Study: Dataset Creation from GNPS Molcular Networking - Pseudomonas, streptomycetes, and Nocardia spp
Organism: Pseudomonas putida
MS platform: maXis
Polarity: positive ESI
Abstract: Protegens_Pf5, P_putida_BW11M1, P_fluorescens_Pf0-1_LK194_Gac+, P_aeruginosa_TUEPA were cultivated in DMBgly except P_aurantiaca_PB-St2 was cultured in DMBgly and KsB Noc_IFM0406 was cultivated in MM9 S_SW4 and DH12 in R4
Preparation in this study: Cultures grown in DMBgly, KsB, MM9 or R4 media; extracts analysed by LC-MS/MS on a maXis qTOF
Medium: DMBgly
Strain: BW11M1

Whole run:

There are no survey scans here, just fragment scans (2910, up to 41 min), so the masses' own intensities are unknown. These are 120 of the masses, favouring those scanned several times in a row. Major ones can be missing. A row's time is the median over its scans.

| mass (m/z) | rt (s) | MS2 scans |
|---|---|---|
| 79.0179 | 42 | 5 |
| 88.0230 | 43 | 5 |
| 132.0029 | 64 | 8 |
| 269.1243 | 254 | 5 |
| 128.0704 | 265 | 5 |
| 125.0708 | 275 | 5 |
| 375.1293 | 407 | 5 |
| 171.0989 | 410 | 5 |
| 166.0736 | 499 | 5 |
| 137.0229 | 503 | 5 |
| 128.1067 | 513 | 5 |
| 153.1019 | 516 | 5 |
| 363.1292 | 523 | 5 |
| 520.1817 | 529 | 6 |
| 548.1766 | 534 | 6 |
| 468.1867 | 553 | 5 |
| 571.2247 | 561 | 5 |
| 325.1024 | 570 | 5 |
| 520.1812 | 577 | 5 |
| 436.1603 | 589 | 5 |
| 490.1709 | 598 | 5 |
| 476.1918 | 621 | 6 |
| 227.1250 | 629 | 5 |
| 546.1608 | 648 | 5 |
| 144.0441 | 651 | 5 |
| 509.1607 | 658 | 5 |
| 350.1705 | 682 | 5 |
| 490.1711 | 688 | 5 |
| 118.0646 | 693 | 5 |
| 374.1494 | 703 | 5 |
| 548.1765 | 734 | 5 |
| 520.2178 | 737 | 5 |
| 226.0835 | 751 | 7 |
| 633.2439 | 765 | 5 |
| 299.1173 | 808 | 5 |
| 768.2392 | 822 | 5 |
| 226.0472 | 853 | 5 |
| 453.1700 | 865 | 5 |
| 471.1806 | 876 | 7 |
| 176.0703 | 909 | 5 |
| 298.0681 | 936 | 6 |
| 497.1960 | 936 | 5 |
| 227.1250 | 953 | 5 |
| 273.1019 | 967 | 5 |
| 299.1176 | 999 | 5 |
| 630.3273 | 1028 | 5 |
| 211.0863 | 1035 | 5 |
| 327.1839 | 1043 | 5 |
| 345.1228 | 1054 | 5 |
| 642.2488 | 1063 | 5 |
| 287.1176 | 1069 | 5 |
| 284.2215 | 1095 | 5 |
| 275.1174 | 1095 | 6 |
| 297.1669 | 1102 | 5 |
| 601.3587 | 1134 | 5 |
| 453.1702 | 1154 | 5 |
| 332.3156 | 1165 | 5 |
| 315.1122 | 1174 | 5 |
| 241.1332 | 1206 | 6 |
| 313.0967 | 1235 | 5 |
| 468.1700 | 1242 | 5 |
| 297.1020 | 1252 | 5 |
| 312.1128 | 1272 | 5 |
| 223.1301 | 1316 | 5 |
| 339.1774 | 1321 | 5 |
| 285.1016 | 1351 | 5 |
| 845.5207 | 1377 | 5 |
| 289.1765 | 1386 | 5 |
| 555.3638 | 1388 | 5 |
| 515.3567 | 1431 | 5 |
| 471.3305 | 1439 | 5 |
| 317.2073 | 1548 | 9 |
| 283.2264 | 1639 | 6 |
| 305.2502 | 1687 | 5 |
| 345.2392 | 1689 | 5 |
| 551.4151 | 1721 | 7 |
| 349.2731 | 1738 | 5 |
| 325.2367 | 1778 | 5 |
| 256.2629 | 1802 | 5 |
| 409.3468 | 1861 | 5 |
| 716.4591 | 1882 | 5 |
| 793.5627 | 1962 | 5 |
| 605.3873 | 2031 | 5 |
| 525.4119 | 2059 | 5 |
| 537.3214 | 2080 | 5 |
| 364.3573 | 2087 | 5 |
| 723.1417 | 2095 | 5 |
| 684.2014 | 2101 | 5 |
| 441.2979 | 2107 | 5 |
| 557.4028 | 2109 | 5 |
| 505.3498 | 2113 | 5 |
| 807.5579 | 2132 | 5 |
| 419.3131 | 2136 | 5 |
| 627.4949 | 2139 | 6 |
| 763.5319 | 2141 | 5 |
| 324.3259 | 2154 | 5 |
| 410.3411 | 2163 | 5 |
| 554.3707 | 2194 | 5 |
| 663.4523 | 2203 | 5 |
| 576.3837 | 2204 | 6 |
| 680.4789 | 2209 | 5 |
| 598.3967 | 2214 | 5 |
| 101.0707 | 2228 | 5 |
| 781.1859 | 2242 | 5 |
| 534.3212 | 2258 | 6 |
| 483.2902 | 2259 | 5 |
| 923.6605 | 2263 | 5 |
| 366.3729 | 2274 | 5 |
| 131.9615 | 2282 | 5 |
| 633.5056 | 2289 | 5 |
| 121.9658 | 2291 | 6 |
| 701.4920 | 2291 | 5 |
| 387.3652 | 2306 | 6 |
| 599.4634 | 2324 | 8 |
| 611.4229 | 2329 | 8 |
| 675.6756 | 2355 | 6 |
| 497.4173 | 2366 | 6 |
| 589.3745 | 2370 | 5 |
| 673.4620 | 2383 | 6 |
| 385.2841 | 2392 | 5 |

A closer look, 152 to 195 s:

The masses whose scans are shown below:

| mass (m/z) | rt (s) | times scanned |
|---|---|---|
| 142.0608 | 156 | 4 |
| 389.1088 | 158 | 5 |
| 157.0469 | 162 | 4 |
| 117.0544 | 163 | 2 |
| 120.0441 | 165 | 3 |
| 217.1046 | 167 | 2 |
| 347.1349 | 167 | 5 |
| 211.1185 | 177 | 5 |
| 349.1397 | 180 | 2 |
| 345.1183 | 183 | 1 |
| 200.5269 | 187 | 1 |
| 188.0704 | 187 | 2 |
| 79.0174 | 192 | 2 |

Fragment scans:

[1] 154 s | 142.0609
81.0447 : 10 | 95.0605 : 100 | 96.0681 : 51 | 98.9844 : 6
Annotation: Ion C5H8N3O2+, likely [M+H]+ of C5H7N3O2; structure open.

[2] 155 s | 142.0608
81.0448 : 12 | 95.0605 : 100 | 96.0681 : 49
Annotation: Ion C5H8N3O2+, likely [M+H]+ of C5H7N3O2; structure open.

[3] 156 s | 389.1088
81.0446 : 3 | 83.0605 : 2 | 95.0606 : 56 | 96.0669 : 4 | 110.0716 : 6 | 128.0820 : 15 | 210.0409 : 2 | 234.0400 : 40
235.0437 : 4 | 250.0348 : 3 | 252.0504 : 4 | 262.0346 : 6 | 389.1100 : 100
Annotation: Likely metal adduct ion.

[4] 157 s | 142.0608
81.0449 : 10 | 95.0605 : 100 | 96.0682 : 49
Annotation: Ion C5H8N3O2+, likely [M+H]+ of C5H7N3O2; structure open.

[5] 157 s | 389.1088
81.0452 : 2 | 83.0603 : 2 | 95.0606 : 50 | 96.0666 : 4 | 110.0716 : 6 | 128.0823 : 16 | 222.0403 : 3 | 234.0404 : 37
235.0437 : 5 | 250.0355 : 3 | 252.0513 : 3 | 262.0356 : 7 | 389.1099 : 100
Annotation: Likely metal adduct ion.

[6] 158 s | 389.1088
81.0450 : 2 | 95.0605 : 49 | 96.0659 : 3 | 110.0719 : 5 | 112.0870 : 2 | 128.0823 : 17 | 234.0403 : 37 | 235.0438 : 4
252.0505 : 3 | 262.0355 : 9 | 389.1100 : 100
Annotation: Likely metal adduct ion.

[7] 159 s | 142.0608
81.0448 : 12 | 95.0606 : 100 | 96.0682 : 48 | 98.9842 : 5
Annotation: Ion C5H8N3O2+, likely [M+H]+ of C5H7N3O2; structure open.

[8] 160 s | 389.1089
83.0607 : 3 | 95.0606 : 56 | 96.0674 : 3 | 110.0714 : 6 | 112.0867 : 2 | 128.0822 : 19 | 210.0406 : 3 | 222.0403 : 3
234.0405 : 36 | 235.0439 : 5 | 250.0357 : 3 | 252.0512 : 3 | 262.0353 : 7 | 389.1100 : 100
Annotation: Likely metal adduct ion.

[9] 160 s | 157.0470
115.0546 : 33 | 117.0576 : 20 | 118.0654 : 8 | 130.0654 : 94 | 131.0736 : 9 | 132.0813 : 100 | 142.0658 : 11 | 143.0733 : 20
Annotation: Formula: undetermined. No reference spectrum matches.

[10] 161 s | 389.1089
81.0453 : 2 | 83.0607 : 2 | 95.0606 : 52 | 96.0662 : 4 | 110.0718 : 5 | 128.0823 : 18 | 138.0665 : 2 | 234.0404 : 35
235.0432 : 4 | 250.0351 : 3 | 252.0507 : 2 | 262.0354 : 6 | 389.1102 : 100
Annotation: Likely metal adduct ion.

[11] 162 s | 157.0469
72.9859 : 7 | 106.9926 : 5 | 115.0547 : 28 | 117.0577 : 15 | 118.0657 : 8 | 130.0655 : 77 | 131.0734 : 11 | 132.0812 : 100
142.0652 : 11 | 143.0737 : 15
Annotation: Formula: undetermined. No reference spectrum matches.

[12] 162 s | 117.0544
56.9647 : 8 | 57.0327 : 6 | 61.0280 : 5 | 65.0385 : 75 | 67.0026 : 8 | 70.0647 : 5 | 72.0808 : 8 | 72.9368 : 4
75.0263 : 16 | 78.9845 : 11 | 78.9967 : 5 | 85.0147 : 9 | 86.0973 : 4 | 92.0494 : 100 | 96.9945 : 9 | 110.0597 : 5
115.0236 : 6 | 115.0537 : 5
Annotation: Ion formula probably C5H9O3+. The call may need more than this one scan. Much of the strong signal is not assigned to this ion.

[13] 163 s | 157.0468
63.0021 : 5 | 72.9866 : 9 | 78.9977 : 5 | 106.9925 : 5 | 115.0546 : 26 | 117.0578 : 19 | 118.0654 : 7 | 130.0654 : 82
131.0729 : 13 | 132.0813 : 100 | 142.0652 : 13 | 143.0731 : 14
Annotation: Formula: undetermined. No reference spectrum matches.

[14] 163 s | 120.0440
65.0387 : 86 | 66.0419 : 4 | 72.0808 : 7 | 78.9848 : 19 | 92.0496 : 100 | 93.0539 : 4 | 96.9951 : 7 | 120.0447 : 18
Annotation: Ion C7H6NO+, likely [M+H-H2O]+ of C7H7NO2; structure open. A better scan would help confirm this.
Peaks: 65.0387 = C5H5+ (loss of C2HNO); 92.0496 = C6H6N+ (loss of CO); 120.0447 = precursor
Ranked candidates for C7H7NO2 [M+H-H2O]+: 2-Aminobenzoic acid, Nc1ccccc1C(=O)O: 0.44; 2-Pyridylacetic acid, O=C(O)Cc1ccccn1: 0.04; none of these: 0.52

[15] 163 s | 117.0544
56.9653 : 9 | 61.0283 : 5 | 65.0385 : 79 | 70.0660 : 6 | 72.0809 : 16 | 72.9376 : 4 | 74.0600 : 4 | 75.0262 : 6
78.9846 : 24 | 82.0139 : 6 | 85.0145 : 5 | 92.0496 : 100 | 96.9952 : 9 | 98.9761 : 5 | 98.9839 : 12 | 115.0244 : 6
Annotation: Ion formula probably C5H9O3+. The call may need more than this one scan. Much of the strong signal is not assigned to this ion.

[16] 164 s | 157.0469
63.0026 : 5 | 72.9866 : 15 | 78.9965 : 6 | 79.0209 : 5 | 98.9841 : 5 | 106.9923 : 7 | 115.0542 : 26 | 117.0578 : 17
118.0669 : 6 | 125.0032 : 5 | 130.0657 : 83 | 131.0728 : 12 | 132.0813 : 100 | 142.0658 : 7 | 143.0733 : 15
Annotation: Formula: undetermined. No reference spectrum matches.

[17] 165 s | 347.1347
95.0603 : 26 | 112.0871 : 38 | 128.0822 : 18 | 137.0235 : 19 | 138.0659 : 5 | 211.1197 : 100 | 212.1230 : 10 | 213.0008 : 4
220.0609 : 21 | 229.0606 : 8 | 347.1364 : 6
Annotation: Ion C16H19N4O5+, likely [M+H]+ of C16H18N4O5; structure open. Class: Carboxylic acids and derivatives.
Peaks: 95.0603 = C5H7N2+; 112.0871 = C5H10N3+; 128.0822 = C5H10N3O+; 137.0235 = C7H5O3+; 138.0659 = C6H8N3O+; 211.1197 = C9H15N4O2+; 220.0609 = C11H10NO4+; 229.0606 = C12H9N2O3+; 347.1364 = precursor

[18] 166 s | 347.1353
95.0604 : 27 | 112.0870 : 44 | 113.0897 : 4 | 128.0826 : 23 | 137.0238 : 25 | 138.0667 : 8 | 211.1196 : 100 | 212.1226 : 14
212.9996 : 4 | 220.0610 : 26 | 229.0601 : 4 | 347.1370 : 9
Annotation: Ion C16H19N4O5+, likely [M+H]+ of C16H18N4O5; structure open. Class: Carboxylic acids and derivatives.
Peaks: 95.0604 = C5H7N2+; 112.0870 = C5H10N3+; 128.0826 = C5H10N3O+; 137.0238 = C7H5O3+; 138.0667 = C6H8N3O+; 211.1196 = C9H15N4O2+; 220.0610 = C11H10NO4+; 347.1370 = precursor

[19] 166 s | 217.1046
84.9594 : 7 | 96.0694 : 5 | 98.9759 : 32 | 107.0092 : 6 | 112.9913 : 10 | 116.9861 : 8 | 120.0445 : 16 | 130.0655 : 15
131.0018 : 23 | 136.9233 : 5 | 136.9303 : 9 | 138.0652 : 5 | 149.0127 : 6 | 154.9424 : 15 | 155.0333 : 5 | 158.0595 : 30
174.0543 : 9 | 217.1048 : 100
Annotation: Formula: undetermined. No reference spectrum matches.

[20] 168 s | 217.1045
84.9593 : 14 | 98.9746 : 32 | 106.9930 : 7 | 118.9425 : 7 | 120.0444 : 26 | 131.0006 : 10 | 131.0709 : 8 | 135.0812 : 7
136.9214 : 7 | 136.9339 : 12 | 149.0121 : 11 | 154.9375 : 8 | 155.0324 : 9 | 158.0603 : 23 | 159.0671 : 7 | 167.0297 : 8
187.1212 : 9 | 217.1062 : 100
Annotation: Formula: undetermined. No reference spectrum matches.

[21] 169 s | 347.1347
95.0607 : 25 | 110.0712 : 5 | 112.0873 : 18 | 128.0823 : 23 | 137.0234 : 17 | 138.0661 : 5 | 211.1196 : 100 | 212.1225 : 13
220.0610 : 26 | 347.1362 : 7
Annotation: Ion C16H19N4O5+, likely [M+H]+ of C16H18N4O5; structure open. Class: Carboxylic acids and derivatives.
Peaks: 95.0607 = C5H7N2+; 110.0712 = C5H8N3+; 112.0873 = C5H10N3+; 128.0823 = C5H10N3O+; 137.0234 = C7H5O3+; 138.0661 = C6H8N3O+; 211.1196 = C9H15N4O2+; 220.0610 = C11H10NO4+; 347.1362 = precursor

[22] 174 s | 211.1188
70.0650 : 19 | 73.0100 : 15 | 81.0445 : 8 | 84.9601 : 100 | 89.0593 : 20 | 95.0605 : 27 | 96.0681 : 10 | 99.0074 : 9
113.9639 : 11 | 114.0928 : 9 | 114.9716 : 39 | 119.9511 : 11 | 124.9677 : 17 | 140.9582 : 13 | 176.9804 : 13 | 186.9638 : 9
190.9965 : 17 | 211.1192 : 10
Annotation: Ion formula probably C9H15N4O2+. The call may need more than this one scan. Much of the strong signal is not assigned to this ion.

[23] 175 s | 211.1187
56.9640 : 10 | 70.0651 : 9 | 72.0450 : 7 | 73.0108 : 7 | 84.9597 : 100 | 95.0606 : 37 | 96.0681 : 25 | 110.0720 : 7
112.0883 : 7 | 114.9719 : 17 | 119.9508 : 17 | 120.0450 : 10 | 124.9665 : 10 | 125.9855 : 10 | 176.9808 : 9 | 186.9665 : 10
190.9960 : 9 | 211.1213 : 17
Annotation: Fragments with one fitting formula: 95.0606 C5H7N2+, 72.0450 C3H6NO+, 70.0651 C4H8N+. Formula: undetermined. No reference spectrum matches.

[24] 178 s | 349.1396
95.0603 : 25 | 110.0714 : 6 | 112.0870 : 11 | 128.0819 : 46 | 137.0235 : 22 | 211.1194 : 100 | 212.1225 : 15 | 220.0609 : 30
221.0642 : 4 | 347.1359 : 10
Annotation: Fragments with one fitting formula: 128.0819 C5H10N3O+, 112.0870 C5H10N3+, 110.0714 C5H8N3+, 95.0603 C5H7N2+. Formula: undetermined. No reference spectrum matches.

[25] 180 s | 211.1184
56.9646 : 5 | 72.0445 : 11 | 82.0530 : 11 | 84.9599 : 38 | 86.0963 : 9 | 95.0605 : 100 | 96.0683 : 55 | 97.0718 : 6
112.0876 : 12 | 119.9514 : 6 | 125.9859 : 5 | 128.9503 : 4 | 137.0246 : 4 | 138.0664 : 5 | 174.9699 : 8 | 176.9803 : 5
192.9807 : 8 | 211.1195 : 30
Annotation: Ion formula probably C9H15N4O2+.
Peaks: 72.0445 = C3H6NO+; 86.0963 = C5H12N+; 95.0605 = C5H7N2+; 112.0876 = C5H10N3+ (loss of C4H5NO2); 138.0664 = C6H8N3O+ (loss of C3H7NO); 211.1195 = precursor

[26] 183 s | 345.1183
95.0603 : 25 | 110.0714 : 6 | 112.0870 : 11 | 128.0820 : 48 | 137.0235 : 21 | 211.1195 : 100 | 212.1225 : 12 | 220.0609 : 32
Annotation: Tentative formulas, best first: C16H17N4O5+ 0.57. The first would be C16H16N4O5 as [M+H]+. If C16H17N4O5+: peaks explained: 220.0609 C11H10NO4+, 137.0235 C7H5O3+, 128.0820 C5H10N3O+, 112.0870 C5H10N3+, 110.0714 C5H8N3+, 95.0603 C5H7N2+. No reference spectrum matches.

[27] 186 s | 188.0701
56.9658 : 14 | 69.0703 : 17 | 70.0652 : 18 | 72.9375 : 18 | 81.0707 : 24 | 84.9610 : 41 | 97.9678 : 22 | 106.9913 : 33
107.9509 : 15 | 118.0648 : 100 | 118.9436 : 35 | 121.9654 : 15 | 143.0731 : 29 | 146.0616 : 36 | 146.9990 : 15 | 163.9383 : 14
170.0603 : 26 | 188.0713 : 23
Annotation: Ion formula C11H10NO2+; adduct and structure open. Much of the strong signal is not assigned to this ion.

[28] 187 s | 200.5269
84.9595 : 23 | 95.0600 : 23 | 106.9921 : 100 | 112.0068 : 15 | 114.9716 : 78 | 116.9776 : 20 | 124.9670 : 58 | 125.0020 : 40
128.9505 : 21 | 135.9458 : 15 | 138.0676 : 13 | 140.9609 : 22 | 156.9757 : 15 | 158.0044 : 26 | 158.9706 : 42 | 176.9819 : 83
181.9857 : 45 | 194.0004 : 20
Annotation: Formula: undetermined. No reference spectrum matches.

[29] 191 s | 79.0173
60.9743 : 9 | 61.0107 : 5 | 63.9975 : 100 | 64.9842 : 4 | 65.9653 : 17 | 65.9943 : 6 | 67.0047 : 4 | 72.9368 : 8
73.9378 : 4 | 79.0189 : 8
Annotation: Ion formula probably C5H3O+. Another ion of the same compound would help confirm this. Much of the strong signal is not assigned to this ion.

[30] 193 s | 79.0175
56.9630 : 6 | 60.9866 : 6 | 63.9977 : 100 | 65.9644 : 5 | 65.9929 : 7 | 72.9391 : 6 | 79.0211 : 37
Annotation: Ion formula probably C5H3O+. Another ion of the same compound would help confirm this. Much of the strong signal is not assigned to this ion.

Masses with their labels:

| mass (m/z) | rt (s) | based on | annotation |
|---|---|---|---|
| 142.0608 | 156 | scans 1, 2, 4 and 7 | probably C5H7N3O2 [M+H]+ |
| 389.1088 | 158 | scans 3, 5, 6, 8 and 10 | probably a metal adduct ion |
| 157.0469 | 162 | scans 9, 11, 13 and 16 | not assigned |
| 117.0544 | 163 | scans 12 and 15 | tentatively C5H9O3+ (the spectrum may be mixed) |
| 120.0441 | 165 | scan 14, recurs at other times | probably C7H7NO2 [M+H-H2O]+ (perhaps background, or a peak's tail) |
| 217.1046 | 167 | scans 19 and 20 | not assigned |
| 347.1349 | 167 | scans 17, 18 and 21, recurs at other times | probably C16H18N4O5 [M+H]+ (perhaps background, or a peak's tail) |
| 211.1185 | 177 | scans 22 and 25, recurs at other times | tentatively C9H15N4O2+ (the spectrum may be mixed) (perhaps background, or a peak's tail) |
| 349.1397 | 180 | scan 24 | not assigned |
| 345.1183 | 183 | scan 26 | not assigned |
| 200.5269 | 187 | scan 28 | not assigned |
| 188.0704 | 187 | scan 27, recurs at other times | probably C11H10NO2+ (the spectrum may be mixed) (perhaps background, or a peak's tail) |
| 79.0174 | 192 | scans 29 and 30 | tentatively C5H3O+ (the spectrum may be mixed) |